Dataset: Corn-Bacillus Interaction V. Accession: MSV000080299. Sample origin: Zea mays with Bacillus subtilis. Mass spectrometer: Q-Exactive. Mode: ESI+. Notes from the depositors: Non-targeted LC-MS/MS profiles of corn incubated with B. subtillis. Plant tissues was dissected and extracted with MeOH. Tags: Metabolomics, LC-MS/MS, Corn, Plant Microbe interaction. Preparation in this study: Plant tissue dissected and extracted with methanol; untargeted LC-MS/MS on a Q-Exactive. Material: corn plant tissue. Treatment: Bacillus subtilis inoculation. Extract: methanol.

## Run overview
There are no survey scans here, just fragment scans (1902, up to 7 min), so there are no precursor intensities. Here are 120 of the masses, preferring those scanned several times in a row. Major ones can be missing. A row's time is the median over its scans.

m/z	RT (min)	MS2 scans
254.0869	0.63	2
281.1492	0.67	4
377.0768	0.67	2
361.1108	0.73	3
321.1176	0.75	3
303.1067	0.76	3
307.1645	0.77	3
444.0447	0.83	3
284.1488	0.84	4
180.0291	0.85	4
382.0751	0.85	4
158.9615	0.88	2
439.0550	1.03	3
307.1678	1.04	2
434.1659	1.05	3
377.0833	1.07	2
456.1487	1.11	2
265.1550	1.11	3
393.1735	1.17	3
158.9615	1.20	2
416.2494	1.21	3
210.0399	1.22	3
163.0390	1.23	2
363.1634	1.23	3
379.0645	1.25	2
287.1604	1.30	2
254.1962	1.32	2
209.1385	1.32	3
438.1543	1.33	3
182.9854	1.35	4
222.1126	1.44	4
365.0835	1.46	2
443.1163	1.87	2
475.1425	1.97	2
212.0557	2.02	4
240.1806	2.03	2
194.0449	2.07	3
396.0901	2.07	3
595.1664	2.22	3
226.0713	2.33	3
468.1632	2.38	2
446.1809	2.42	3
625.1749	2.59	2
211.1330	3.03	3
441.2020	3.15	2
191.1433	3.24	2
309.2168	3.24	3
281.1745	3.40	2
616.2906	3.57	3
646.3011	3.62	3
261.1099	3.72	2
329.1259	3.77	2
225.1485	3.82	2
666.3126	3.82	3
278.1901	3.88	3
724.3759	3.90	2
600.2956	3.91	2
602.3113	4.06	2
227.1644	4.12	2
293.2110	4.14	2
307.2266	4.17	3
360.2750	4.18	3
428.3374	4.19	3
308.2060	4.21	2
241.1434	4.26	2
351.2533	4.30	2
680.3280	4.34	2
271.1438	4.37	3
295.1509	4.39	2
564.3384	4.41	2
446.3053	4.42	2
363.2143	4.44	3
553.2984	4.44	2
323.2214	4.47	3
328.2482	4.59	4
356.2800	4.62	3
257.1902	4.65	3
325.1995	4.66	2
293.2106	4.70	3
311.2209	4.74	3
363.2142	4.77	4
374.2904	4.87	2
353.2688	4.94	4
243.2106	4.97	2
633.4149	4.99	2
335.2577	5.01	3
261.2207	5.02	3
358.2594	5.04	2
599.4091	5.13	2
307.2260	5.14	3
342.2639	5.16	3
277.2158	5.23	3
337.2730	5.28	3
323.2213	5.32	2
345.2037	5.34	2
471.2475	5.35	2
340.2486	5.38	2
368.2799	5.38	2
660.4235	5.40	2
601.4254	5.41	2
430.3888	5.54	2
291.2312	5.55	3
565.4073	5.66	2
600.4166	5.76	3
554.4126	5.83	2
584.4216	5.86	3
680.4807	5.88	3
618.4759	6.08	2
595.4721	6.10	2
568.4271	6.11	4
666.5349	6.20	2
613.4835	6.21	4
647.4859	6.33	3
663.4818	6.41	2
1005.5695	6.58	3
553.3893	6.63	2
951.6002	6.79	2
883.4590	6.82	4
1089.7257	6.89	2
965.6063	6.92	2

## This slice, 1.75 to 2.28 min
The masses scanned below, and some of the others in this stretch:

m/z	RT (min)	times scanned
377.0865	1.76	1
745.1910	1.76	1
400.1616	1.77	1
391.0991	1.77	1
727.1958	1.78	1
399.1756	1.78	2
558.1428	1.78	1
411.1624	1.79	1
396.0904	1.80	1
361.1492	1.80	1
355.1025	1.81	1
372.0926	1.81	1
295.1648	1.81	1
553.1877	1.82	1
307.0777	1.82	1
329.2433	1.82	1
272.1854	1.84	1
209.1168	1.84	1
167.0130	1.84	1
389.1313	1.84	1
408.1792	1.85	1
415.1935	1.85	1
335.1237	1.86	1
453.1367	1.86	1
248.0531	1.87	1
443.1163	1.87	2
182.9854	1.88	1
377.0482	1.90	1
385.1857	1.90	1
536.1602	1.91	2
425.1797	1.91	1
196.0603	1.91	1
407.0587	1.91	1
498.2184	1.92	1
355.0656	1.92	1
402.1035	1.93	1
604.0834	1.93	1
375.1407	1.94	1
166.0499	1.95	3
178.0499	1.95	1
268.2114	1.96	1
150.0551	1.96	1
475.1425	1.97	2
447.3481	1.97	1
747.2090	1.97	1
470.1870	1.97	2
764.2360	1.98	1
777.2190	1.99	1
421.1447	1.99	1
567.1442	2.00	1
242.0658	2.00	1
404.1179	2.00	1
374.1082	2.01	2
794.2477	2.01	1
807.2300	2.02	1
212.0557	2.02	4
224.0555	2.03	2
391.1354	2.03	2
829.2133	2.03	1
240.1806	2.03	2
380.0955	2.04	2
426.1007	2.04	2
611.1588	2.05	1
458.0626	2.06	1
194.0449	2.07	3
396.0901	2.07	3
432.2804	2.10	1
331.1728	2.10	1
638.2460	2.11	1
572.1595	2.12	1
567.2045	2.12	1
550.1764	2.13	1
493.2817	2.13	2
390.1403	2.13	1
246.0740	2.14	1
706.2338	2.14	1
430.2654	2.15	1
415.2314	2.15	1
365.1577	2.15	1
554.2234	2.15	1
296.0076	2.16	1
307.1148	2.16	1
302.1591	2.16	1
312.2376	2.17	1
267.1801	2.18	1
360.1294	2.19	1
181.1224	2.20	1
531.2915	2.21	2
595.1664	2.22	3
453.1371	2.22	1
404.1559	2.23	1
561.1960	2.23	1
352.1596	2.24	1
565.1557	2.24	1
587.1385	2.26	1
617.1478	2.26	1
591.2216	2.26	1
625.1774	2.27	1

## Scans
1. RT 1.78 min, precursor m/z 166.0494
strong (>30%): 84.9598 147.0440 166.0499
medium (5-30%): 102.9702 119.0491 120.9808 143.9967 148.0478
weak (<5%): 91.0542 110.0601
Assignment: Ion formula C8H8NO3+; adduct and structure open. May be an in-source fragment. Much of the strong signal is not assigned to this ion.

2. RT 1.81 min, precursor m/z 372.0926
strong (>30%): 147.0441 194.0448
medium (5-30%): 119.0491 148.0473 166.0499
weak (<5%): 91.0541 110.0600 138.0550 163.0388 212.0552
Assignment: Tentative composition C15H18NO10+.
Peak assignments:
194.0448 C9H8NO4+
166.0499 C8H8NO3+
147.0441 C9H7O2+
119.0491 C8H7O+

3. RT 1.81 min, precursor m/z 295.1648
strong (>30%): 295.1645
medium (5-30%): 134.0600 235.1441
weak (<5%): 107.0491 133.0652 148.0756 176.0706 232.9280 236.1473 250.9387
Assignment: [M+H]+ of C15H22N2O4; a weak lead is H-Tyr-Leu-OH, CC(C)CC(NC(=O)C(N)Cc1ccc(O)cc1)C(=O)O or something close to it. A better scan would help confirm this.
Possible structures for C15H22N2O4 [M+H]+ (probability):
5% H-Tyr-Leu-OH, CC(C)CC(NC(=O)C(N)Cc1ccc(O)cc1)C(=O)O
5% H-Tyr-Ile-OH, CCC(C)C(NC(=O)C(N)Cc1ccc(O)cc1)C(=O)O
3% CCCCC(NC(=O)C(N)Cc1ccc(O)cc1)C(=O)O
87% other
Peak assignments:
295.1645 precursor
235.1441 C13H19N2O2+ loss of C2H4O2
176.0706 C10H10NO2+
148.0756 C9H10NO+
134.0600 C8H8NO+
107.0491 C7H7O+

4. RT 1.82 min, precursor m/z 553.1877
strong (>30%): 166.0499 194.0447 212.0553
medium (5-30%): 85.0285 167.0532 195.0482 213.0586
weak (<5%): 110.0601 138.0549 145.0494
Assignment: [M+NH4]+ of C21H29NO15; a weak lead is DIBOA dihexose, COc1ccc2c(c1)OC(OC1OC(CO)C(O)C(OC3OC(CO)C(O)C(O)C3O)C1O)C(=O)N2O or something close to it. Class: Benzoxazines.
Possible structures for C21H29NO15 [M+NH4]+ (probability):
26% DIBOA dihexose, COc1ccc2c(c1)OC(OC1OC(CO)C(O)C(OC3OC(CO)C(O)C(O)C3O)C1O)C(=O)N2O
13% COc1ccc2c(c1)OC(OC1OC(CO)C(O)C(O)C1O)C(=O)N2OC1OC(CO)C(O)C(O)C1O
5% COc1ccc2c(c1)OC(OC1OC(COC3OC(CO)C(O)C(O)C3O)C(O)C(O)C1O)C(=O)N2O (in silico)
3% COc1ccc2c(c1)OC(OC1OC(CO)C(OC3OC(CO)C(O)C(O)C3O)C(O)C1O)C(=O)N2O (in silico)
3% DIMBOA + O-Hex-Hex, COc1ccc2c(c1)OC(OC1OC(CO)C(O)C(O)C1OC1OC(CO)C(O)C(O)C1O)C(=O)N2O (in silico)
50% other
Peak assignments:
212.0553 C9H10NO5+
194.0447 C9H8NO4+
166.0499 C8H8NO3+
145.0494 C6H9O4+
138.0549 C7H8NO2+
85.0285 C4H5O2+

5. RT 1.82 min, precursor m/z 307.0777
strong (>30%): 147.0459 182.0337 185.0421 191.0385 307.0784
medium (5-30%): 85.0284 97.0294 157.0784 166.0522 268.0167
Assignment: By mass alone: 97.0294 C5H5O2+, 85.0284 C4H5O2+. No confident formula. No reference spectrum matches.

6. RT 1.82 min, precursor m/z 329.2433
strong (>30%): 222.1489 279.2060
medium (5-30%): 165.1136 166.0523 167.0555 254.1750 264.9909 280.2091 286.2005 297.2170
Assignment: Tentative composition C17H33N2O4+.
Peak assignments:
297.2170 C16H29N2O3+ loss of CH4O
286.2005 C15H28NO4+ loss of C2H5N
279.2060 C16H27N2O2+
254.1750 C14H24NO3+ loss of C3H9NO

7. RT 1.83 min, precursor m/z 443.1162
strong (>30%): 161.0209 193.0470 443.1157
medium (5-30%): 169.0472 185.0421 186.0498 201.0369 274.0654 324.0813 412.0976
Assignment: Likely formula C17H24O12 ([M+Na]+, ion C17H24NaO12+).
Peak assignments:
443.1157 precursor
412.0976 C16H21NaO11+•
324.0813 C13H17NaO8+•
201.0369 C6H10NaO6+
193.0470 C8H10NaO4+
185.0421 C6H10NaO5+
169.0472 C6H10NaO4+
161.0209 C7H6NaO3+

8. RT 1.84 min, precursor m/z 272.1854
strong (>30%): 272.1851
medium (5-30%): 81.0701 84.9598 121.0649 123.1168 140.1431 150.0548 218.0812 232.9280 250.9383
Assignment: Tentative composition C14H26NO4+.

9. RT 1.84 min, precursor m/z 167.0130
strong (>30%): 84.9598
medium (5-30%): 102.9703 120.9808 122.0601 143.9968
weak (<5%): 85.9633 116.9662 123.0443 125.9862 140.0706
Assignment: Reads as inorganic or metal-containing ion.

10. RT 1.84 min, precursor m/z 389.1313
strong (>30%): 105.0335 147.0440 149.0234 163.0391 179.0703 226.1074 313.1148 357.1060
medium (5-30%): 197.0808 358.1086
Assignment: Tentative composition C17H22N2NaO7+. This ion alone may not settle the call.
Peak assignments:
357.1060 C16H18N2NaO6+ loss of CH4O
313.1148 C15H18N2NaO4+ loss of C2H4O3
226.1074 C11H16NO4+
197.0808 C10H13O4+
179.0703 C10H11O3+
163.0391 C9H7O3+
149.0234 C8H5O3+
147.0440 C9H7O2+
105.0335 C7H5O+

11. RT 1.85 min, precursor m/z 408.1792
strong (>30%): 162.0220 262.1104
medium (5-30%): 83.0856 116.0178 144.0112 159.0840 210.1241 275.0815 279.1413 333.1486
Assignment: Likely formula C16H29N3O7S ([M+H]+, ion C16H30N3O7S+). Class: Carboxylic acids and derivatives.
Peak assignments:
333.1486 C14H25N2O5S+ loss of C2H5NO2
275.0815 C11H17NO5S+•
262.1104 C11H20NO4S+
210.1241 C10H16N3O2+
162.0220 C5H8NO3S+
159.0840 C8H15OS+
144.0112 C5H6NO2S+
83.0856 C6H11+

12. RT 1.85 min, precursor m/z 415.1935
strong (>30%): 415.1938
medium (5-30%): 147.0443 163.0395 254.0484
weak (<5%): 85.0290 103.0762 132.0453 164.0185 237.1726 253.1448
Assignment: By mass alone: 103.0762 C5H11O2+, 85.0290 C4H5O2+. No confident formula. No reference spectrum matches.

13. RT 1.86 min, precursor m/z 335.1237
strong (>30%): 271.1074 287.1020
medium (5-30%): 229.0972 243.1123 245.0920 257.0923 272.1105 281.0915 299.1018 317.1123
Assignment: Likely formula C16H18N2O6 ([M+H]+, ion C16H19N2O6+).
Peak assignments:
317.1123 C16H17N2O5+ loss of H2O
299.1018 C16H15N2O4+ loss of 2 H2O
287.1020 C15H15N2O4+ loss of CH4O2
281.0915 C16H13N2O3+ loss of 3 H2O
271.1074 C15H15N2O3+ loss of CH2O2 + H2O
257.0923 C14H13N2O3+ loss of C2H6O3
245.0920 C13H13N2O3+ loss of C3H6O3
243.1123 C14H15N2O2+ loss of C2H4O4
229.0972 C13H13N2O2+

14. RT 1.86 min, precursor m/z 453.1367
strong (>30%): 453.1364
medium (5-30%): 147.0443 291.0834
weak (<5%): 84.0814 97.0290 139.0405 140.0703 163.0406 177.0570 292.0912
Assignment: Likely formula C19H26O11 ([M+Na]+, ion C19H26NaO11+). A better scan would help confirm this.
Peak assignments:
453.1364 precursor
291.0834 C13H16NaO6+
147.0443 C9H7O2+
97.0290 C5H5O2+

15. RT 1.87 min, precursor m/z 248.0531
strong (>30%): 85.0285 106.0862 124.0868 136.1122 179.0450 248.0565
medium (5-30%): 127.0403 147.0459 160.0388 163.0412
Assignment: By mass alone: 106.0862 C4H12NO2+, 85.0285 C4H5O2+. No confident formula. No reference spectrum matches.

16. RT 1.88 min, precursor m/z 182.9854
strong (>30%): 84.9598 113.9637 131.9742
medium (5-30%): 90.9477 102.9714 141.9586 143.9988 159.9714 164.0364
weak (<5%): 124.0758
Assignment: Reads as inorganic or metal-containing ion.

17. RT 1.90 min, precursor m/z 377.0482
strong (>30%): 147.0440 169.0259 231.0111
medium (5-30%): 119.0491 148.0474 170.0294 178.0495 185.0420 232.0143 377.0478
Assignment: Tentatively O=C(O)CC(O)(C(=O)O)C(OC(=O)C=Cc1ccc(O)cc1)C(=O)O (C15H14O10, [M+Na]+).
Possible structures for C15H14O10 [M+Na]+ (probability):
61% O=C(O)CC(O)(C(=O)O)C(OC(=O)C=Cc1ccc(O)cc1)C(=O)O
39% other
Peak assignments:
377.0478 precursor
231.0111 C6H8NaO8+
169.0259 C9H6NaO2+
147.0440 C9H7O2+
119.0491 C8H7O+

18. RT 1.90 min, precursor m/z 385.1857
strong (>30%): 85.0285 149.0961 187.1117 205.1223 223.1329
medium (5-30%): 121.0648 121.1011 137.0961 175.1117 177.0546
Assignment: Likely formula C19H28O8 ([M+H]+, ion C19H29O8+).
Peak assignments:
223.1329 C13H19O3+
205.1223 C13H17O2+
187.1117 C13H15O+
177.0546 C10H9O3+
175.1117 C12H15O+
149.0961 C10H13O+
137.0961 C9H13O+
121.0648 C8H9O+
85.0285 C4H5O2+

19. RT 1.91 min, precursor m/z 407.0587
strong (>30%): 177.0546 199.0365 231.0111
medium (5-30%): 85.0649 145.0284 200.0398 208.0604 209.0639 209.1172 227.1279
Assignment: [M+Na]+ of C16H16O11; a weak lead is 2-Feruloylhydroxycitric acid, COc1cc(C=CC(=O)OC(C(=O)O)C(O)(CC(=O)O)C(=O)O)ccc1O or something close to it.
Possible structures for C16H16O11 [M+Na]+ (probability):
38% 2-Feruloylhydroxycitric acid, COc1cc(C=CC(=O)OC(C(=O)O)C(O)(CC(=O)O)C(=O)O)ccc1O
62% other
Peak assignments:
231.0111 C6H8NaO8+
199.0365 C10H8NaO3+
177.0546 C10H9O3+
145.0284 C9H5O2+
85.0649 C5H9O+

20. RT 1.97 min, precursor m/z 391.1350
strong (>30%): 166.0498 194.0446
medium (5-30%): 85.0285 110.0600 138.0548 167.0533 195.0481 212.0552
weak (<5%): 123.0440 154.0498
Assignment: DIMBOA + O-Hex, COc1ccc2c(c1)OC(OC1OC(CO)C(O)C(O)C1O)C(=O)N2O or a close isomer (C15H19NO10, [M+NH4]+).
Peak assignments:
212.0552 C9H10NO5+
194.0446 C9H8NO4+
166.0498 C8H8NO3+
138.0548 C7H8NO2+
123.0440 C7H7O2+
110.0600 C6H8NO+
85.0285 C4H5O2+

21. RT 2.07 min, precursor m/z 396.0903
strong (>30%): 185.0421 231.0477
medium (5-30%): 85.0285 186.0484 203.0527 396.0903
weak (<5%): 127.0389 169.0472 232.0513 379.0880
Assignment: Comes out with scan 20, and the two masses fit one molecule, C15H19NO10, as [M+NH4]+ there and [M+Na]+ here. Likely DIMBOA + O-Hex, COc1ccc2c(c1)OC(OC1OC(CO)C(O)C(O)C1O)C(=O)N2O or a close isomer (C15H19NO10, [M+Na]+).
Peak assignments:
396.0903 precursor
231.0477 C7H12NaO7+
203.0527 C6H12NaO6+
185.0421 C6H10NaO5+
169.0472 C6H10NaO4+
85.0285 C4H5O2+

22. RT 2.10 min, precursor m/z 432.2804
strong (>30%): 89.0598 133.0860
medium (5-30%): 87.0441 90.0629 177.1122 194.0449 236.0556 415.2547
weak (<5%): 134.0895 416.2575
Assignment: [M+NH4]+ of C18H38O10, probably Nonaethylene glycol, OCCOCCOCCOCCOCCOCCOCCOCCOCCO. Class: Organooxygen compounds.
Possible structures for C18H38O10 [M+NH4]+ (probability):
86% Nonaethylene glycol, OCCOCCOCCOCCOCCOCCOCCOCCOCCO
14% other
Peak assignments:
415.2547 C18H39O10+ loss of NH3
177.1122 C8H17O4+ from *CCOCCOCCOCCO
89.0598 C4H9O2+ from *CCOCCO
87.0441 C4H7O2+

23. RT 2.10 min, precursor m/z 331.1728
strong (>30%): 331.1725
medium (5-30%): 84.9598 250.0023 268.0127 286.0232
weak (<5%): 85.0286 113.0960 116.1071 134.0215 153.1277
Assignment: By mass alone: 153.1277 C10H17O+, 85.0286 C4H5O2+. No confident formula. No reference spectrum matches.

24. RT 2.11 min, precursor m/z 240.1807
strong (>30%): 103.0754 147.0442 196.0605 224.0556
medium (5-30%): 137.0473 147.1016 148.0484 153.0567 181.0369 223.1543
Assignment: [M+NH4]+ of C10H22O5: Tetraglyme, COCCOCCOCCOCCOC. Much of the strong signal is not assigned to this ion.

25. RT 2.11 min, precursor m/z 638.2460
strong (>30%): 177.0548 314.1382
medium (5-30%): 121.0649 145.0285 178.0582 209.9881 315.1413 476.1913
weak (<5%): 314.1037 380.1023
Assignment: Tentative composition C30H40NO14+.
Peak assignments:
476.1913 C24H30NO9+
314.1382 C18H20NO4+
314.1037 C17H16NO5+
209.9881 C4H4NO9+
177.0548 C10H9O3+
145.0285 C9H5O2+
121.0649 C8H9O+

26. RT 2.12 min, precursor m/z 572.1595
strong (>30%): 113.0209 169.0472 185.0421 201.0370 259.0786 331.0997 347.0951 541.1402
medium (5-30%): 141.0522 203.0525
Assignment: Tentative composition C22H31NNaO15+.
Peak assignments:
541.1402 C21H28NNaO14+•
331.0997 C12H20NaO9+
259.0786 C9H16NaO7+
203.0525 C6H12NaO6+
201.0370 C6H10NaO6+
185.0421 C6H10NaO5+
169.0472 C6H10NaO4+
141.0522 C5H10NaO3+
113.0209 C3H6NaO3+

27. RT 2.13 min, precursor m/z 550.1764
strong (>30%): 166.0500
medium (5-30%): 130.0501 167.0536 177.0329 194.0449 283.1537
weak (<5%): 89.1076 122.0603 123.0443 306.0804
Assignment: Likely formula C22H31NO15 ([M+H]+, ion C22H32NO15+).
Possible structures for C22H31NO15 [M+H]+ (probability):
9% COc1ccc2c(c1)OC(OC1OC(CO)C(O)C(OC3OC(CO)C(O)C(O)C3O)C1O)C(=O)N2OC (in silico)
3% COc1ccc2c(c1)OC(OC1OC(COC3OC(CO)C(O)C(O)C3O)C(O)C(O)C1O)C(=O)N2OC (in silico)
88% other
Peak assignments:
283.1537 C15H23O5+
194.0449 C9H8NO4+
166.0500 C8H8NO3+
130.0501 C5H8NO3+
123.0443 C7H7O2+
122.0603 C7H8NO+

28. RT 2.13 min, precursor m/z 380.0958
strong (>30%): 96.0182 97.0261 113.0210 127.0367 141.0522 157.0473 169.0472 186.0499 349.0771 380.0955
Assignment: Likely formula C15H19NO9 ([M+Na]+, ion C15H19NNaO9+).
Possible structures for C15H19NO9 [M+Na]+ (probability):
45% CON1C(=O)C(OC2OC(CO)C(O)C(O)C2O)Oc2ccccc21
55% other
Peak assignments:
380.0955 precursor
349.0771 C14H16NNaO8+•
169.0472 C6H10NaO4+
157.0473 C5H10NaO4+
141.0522 C5H10NaO3+
127.0367 C4H8NaO3+
113.0210 C3H6NaO3+
97.0261 C3H6NaO2+

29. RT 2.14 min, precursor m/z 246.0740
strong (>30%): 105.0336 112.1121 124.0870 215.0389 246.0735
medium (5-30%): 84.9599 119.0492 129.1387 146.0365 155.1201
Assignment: No confident formula. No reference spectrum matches.

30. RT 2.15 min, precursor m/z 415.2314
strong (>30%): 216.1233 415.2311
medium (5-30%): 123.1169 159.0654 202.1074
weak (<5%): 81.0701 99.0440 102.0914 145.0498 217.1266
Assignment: By mass alone: 123.1169 C9H15+, 81.0701 C6H9+. No confident formula. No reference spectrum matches.

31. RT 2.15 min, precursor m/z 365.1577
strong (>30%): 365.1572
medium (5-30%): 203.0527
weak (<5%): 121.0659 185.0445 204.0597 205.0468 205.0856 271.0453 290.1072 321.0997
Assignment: Likely formula C17H26O7 ([M+Na]+, ion C17H26NaO7+).
Possible structures for C17H26O7 [M+Na]+ (probability):
25% CC(C)(CCc1ccc(O)cc1)OC1OC(CO)C(O)C(O)C1O
4% Jasmolone glucoside, CCC=CCC1=C(C)C(OC2OC(CO)C(O)C(O)C2O)CC1=O
71% other
Peak assignments:
365.1572 precursor
205.0856 C12H13O3+
205.0468 C9H10NaO4+
203.0527 C6H12NaO6+
185.0445 C8H9O5+

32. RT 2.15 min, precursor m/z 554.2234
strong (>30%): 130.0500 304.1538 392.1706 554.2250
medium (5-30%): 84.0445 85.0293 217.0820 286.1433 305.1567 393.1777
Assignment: Neutral losses: C6H10O5 to 392.1706. By mass alone: 130.0500 C5H8NO3+, 85.0293 C4H5O2+, 84.0445 C4H6NO+. No confident formula. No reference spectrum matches.

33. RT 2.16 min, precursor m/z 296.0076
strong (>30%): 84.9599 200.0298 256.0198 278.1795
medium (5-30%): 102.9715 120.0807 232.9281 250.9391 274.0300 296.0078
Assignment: No confident formula. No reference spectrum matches.

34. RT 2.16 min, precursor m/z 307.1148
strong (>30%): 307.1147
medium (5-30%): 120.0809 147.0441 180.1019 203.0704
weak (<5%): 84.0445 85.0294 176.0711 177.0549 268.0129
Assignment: By mass alone: 120.0809 C8H10N+, 85.0294 C4H5O2+, 84.0445 C4H6NO+. Commonly read as 120.0809 (phenylalanine immonium), 84.0445 (glutamate or glutamine fragment), though other structures fit. No confident formula. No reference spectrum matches.

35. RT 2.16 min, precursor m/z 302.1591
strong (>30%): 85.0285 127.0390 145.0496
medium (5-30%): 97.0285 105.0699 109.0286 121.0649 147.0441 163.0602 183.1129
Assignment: Likely Phenylethyl 2-Glucoside, OCC1OC(OCCc2ccccc2)C(O)C(O)C1O or a close isomer (C14H20O6, [M+NH4]+).
Peak assignments:
163.0602 C6H11O5+
147.0441 C9H7O2+
145.0496 C6H9O4+
127.0390 C6H7O3+
121.0649 C8H9O+
109.0286 C6H5O2+
105.0699 C8H9+
97.0285 C5H5O2+
85.0285 C4H5O2+

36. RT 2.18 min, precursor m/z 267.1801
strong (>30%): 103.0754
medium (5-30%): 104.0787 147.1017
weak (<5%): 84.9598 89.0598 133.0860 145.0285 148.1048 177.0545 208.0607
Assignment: [M+H]+ of C12H26O6, probably 2,5,8,11,14,17-Hexaoxaoctadecane, COCCOCCOCCOCCOCCOC.
Possible structures for C12H26O6 [M+H]+ (probability):
73% 2,5,8,11,14,17-Hexaoxaoctadecane, COCCOCCOCCOCCOCCOC
27% other
Peak assignments:
147.1017 C7H15O3+ from *CCOCCOCCOC
103.0754 C5H11O2+ from *CCOCCOC
89.0598 C4H9O2+ from *COCCOC

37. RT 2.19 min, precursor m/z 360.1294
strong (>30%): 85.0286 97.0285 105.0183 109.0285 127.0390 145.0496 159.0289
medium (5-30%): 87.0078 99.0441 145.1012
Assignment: Likely O=C(O)CC(=O)OCC1OC(Oc2ccccc2)C(O)C(O)C1O or a close isomer (C15H18O9, [M+NH4]+).
Peak assignments:
159.0289 C6H7O5+
145.1012 C11H13+
145.0496 C6H9O4+
127.0390 C6H7O3+
109.0285 C6H5O2+
105.0183 C3H5O4+
99.0441 C5H7O2+
97.0285 C5H5O2+
87.0078 C3H3O3+
85.0286 C4H5O2+

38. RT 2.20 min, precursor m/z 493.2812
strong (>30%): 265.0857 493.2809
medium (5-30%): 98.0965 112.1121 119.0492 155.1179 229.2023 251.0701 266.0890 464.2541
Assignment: [M+H]+ of C28H36N4O4; a weak lead is O=C1C2c3cc(ccc3OC2c2ccc(O)cc2)C2CC(O)=NCCCN1CCCCNCCCN2 or something close to it.
Possible structures for C28H36N4O4 [M+H]+ (probability):
35% O=C1C2c3cc(ccc3OC2c2ccc(O)cc2)C2CC(O)=NCCCN1CCCCNCCCN2
12% O=C1CC2NCCCNCCCCN(CCCN1)C(=O)C=Cc1ccc(O)c(c1)Oc1ccc2cc1
11% O=C1CC2NCCCNCCCCN(CCCN1)C(=O)C1c3c(cccc32)OC1c1ccc(O)cc1
6% O=C1CC2NCCCCNCCCN(CCCN1)C(=O)C1c3cc2ccc3OC1c1ccc(O)cc1
36% other
Peak assignments:
493.2809 precursor
464.2541 C27H34N3O4+ loss of CH3N
265.0857 C17H13O3+
251.0701 C16H11O3+
229.2023 C11H25N4O+
155.1179 C8H15N2O+
119.0492 C8H7O+
112.1121 C7H14N+
98.0965 C6H12N+

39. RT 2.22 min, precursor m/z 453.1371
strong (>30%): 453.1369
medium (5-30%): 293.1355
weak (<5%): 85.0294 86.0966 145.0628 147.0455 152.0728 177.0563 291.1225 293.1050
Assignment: By mass alone: 86.0966 C5H12N+, 85.0294 C4H5O2+. Commonly read as 86.0966 (leucine or isoleucine immonium), though other structures fit. No confident formula. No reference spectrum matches.

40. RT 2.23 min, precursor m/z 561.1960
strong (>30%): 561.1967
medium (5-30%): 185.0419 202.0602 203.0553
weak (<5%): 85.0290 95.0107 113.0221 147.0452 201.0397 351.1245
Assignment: [M+Na]+ of C26H34O12; a weak lead is COc1cc(C(OC2OC(CO)C(O)C(O)C2O)C(CO)Oc2ccc(C=CCO)cc2OC)ccc1O or something close to it. Class: Organooxygen compounds.
Possible structures for C26H34O12 [M+Na]+ (probability):
23% COc1cc(C(OC2OC(CO)C(O)C(O)C2O)C(CO)Oc2ccc(C=CCO)cc2OC)ccc1O
10% COc1ccc(C(OC2OC(CO)C(O)C(O)C2O)C(CO)Oc2ccc(C=CCO)cc2OC)cc1O
6% Citrusin A, COc1cc(C=CCO)ccc1OC(CO)C(O)c1ccc(OC2OC(CO)C(O)C(O)C2O)c(OC)c1
5% COc1cc(C(O)C(COC2OC(CO)C(O)C(O)C2O)Oc2ccc(C=CCO)cc2OC)ccc1O
56% other
Peak assignments:
561.1967 precursor
351.1245 C12H24NaO10+
203.0553 C8H11O6+
202.0602 C10H11NaO3+•
201.0397 C8H9O6+
185.0419 C6H10NaO5+
95.0107 C3H4NaO2+
85.0290 C4H5O2+

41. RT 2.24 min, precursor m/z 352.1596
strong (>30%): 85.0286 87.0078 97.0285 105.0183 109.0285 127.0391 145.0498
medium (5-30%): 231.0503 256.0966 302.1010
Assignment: Likely formula C14H22O9 ([M+NH4]+, ion C14H26NO9+).
Peak assignments:
302.1010 C13H18O8+•
145.0498 C6H9O4+
127.0391 C6H7O3+
109.0285 C6H5O2+
105.0183 C3H5O4+
97.0285 C5H5O2+
87.0078 C3H3O3+
85.0286 C4H5O2+

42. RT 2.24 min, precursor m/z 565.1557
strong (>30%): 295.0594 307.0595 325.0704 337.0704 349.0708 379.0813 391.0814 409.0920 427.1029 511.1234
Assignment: Ion formula C26H29O14+; adduct and structure open. Class: Flavonoids.
Peak assignments:
511.1234 C26H23O11+ loss of 3 H2O
427.1029 C22H19O9+
337.0704 C19H13O6+
325.0704 C18H13O6+
307.0595 C18H11O5+
295.0594 C17H11O5+

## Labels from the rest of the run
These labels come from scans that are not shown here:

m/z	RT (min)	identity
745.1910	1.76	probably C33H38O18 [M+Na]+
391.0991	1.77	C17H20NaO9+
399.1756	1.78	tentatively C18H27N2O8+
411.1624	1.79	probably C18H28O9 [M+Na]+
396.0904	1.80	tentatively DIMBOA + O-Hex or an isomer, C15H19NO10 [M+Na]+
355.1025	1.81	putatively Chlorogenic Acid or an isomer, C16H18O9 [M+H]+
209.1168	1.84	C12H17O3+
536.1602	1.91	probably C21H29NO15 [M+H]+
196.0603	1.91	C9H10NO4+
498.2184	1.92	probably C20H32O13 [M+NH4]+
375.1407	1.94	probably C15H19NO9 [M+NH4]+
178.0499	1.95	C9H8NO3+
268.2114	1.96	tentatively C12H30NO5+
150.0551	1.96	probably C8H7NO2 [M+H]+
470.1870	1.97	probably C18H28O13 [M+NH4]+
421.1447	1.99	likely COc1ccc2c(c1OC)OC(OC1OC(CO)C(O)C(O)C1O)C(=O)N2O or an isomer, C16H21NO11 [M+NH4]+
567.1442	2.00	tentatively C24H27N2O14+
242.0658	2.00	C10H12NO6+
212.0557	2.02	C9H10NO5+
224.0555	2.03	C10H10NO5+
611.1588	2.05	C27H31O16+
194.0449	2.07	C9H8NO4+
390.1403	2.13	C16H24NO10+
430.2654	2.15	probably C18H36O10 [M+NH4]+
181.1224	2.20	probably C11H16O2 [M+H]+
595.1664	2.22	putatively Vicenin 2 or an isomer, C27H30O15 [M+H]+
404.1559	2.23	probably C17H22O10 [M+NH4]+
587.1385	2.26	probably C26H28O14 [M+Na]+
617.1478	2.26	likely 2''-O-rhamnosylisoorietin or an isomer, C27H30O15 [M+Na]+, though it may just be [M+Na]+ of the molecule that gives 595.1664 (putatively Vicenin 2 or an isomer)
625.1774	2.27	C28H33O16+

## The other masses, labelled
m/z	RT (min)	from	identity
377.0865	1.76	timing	probably [M+Na]+ of the molecule that gives 355.1025 (putatively Chlorogenic Acid or an isomer)
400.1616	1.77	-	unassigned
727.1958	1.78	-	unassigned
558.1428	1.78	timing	probably [M+Na]+ of the molecule that gives 553.1877 (tentatively DIBOA dihexose or an isomer)
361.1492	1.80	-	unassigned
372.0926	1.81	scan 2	tentatively C15H18NO10+
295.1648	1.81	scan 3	tentatively H-Tyr-Leu-OH or an isomer, C15H22N2O4 [M+H]+
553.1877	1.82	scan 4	tentatively DIBOA dihexose or an isomer, C21H29NO15 [M+NH4]+
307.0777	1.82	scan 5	unassigned
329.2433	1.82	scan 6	tentatively C17H33N2O4+
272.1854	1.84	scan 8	tentatively C14H26NO4+
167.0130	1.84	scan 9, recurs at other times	probably an inorganic or metal-containing ion (perhaps background, or a peak's tail)
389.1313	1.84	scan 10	tentatively C17H22N2NaO7+
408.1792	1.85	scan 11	probably C16H29N3O7S [M+H]+
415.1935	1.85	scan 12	unassigned
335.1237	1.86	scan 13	probably C16H18N2O6 [M+H]+
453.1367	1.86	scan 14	probably C19H26O11 [M+Na]+
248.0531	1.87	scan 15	unassigned
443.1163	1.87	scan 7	probably C17H24O12 [M+Na]+
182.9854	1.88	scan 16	probably an inorganic or metal-containing ion
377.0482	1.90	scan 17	tentatively O=C(O)CC(O)(C(=O)O)C(OC(=O)C=Cc1ccc(O)cc1)C(=O)O, C15H14O10 [M+Na]+
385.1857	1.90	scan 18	probably C19H28O8 [M+H]+
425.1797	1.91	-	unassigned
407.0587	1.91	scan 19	tentatively 2-Feruloylhydroxycitric acid or an isomer, C16H16O11 [M+Na]+
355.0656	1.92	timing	probably [M+H]+ of the molecule that gives 377.0482 (C15H14O10)
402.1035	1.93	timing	probably [M+NH4]+ of the molecule that gives 407.0587 (tentatively 2-Feruloylhydroxycitric acid or an isomer)
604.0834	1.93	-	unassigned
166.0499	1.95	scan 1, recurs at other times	probably C8H8NO3+ (the spectrum may be mixed) (perhaps background, or a peak's tail)
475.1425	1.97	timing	probably [M+Na]+ of the molecule that gives 470.1870 (C18H28O13)
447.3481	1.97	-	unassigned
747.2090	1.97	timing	probably [2M+H]+ of the molecule that gives 391.1354 (DIMBOA + O-Hex or an isomer)
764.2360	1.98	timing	probably [2M+NH4]+ of the molecule that gives 391.1354 (DIMBOA + O-Hex or an isomer)
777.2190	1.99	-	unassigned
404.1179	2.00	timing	probably [M+H]+ of the molecule that gives 421.1447 (C16H21NO11)
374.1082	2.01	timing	probably [M+H]+ of the molecule that gives 391.1354 (DIMBOA + O-Hex or an isomer)
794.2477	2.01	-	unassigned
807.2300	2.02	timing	probably [2M+H]+ of the molecule that gives 421.1447 (C16H21NO11)
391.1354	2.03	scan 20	DIMBOA + O-Hex or an isomer, C15H19NO10 [M+NH4]+
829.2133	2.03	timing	probably [2M+Na]+ of the molecule that gives 421.1447 (C16H21NO11)
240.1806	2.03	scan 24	likely Tetraglyme, C10H22O5 [M+NH4]+ (the spectrum may be mixed), usually a lab contaminant
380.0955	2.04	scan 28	probably C15H19NO9 [M+Na]+
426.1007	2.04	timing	probably [M+Na]+ of the molecule that gives 421.1447 (C16H21NO11)
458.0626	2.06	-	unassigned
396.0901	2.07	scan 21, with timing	probably [M+Na]+ of the molecule that gives 391.1354 (DIMBOA + O-Hex or an isomer)
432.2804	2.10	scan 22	likely Nonaethylene glycol, C18H38O10 [M+NH4]+, usually a lab contaminant
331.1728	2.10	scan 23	unassigned
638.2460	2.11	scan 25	tentatively C30H40NO14+
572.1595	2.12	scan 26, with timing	probably [M+Na]+ of the molecule that gives 550.1764 (C22H31NO15)
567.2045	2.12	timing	probably [M+NH4]+ of the molecule that gives 550.1764 (C22H31NO15)
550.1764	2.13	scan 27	probably C22H31NO15 [M+H]+
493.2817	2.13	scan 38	tentatively O=C1C2c3cc(ccc3OC2c2ccc(O)cc2)C2CC(O)=NCCCN1CCCCNCCCN2 or an isomer, C28H36N4O4 [M+H]+
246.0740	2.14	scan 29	unassigned
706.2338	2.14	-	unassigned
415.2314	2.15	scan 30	unassigned
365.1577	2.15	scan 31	probably C17H26O7 [M+Na]+
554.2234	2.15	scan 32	unassigned
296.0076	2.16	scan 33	unassigned
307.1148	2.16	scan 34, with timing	probably [M+Na]+ of the molecule that gives 302.1591 (likely Phenylethyl 2-Glucoside or an isomer)
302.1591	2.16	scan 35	likely Phenylethyl 2-Glucoside or an isomer, C14H20O6 [M+NH4]+
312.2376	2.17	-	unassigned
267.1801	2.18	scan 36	likely 2,5,8,11,14,17-Hexaoxaoctadecane, C12H26O6 [M+H]+, usually a lab contaminant
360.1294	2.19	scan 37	likely O=C(O)CC(=O)OCC1OC(Oc2ccccc2)C(O)C(O)C1O or an isomer, C15H18O9 [M+NH4]+
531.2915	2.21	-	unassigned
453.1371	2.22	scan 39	unassigned
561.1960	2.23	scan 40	tentatively COc1cc(C(OC2OC(CO)C(O)C(O)C2O)C(CO)Oc2ccc(C=CCO)cc2OC)ccc1O or an isomer, C26H34O12 [M+Na]+
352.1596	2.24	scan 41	probably C14H22O9 [M+NH4]+
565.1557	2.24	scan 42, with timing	probably [M+H]+ of the molecule that gives 587.1385 (C26H28O14)
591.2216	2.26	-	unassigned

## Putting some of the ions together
- At 1.81 min, 2 masses probably come from one molecule, putatively Chlorogenic Acid or an isomer (C16H18O9): 355.1025 [M+H]+ and 377.0865 [M+Na]+.
- At 1.82 min, 2 masses probably come from one molecule, tentatively DIBOA dihexose or an isomer (C21H29NO15): 553.1877 [M+NH4]+ and 558.1428 [M+Na]+.
- At 1.90 min, 2 masses probably come from one molecule, tentatively O=C(O)CC(O)(C(=O)O)C(OC(=O)C=Cc1ccc(O)cc1)C(=O)O (C15H14O10): 377.0482 [M+Na]+ and 355.0656 [M+H]+.
- At 1.91 min, 2 masses probably come from one molecule, tentatively 2-Feruloylhydroxycitric acid or an isomer (C16H16O11): 407.0587 [M+Na]+ and 402.1035 [M+NH4]+.
- At 1.97 min, 2 masses probably come from one molecule, C18H28O13: 470.1870 [M+NH4]+ and 475.1425 [M+Na]+.
- At 1.99 min, 5 masses probably come from one molecule, likely COc1ccc2c(c1OC)OC(OC1OC(CO)C(O)C(O)C1O)C(=O)N2O or an isomer (C16H21NO11): 421.1447 [M+NH4]+, 404.1179 [M+H]+, 426.1007 [M+Na]+, 807.2300 [2M+H]+ and 829.2133 [2M+Na]+.
- At 2.03 min, 5 masses probably come from one molecule, DIMBOA + O-Hex or an isomer (C15H19NO10): 391.1354 [M+NH4]+, 374.1082 [M+H]+, 396.0901 [M+Na]+, 747.2090 [2M+H]+ and 764.2360 [2M+NH4]+.
- At 2.13 min, 3 masses probably come from one molecule, C22H31NO15: 550.1764 [M+H]+, 572.1595 [M+Na]+ and 567.2045 [M+NH4]+.
- At 2.16 min, 2 masses probably come from one molecule, likely Phenylethyl 2-Glucoside or an isomer (C14H20O6): 302.1591 [M+NH4]+ and 307.1148 [M+Na]+.
- At 2.26 min, 2 masses probably come from one molecule, C26H28O14: 587.1385 [M+Na]+ and 565.1557 [M+H]+.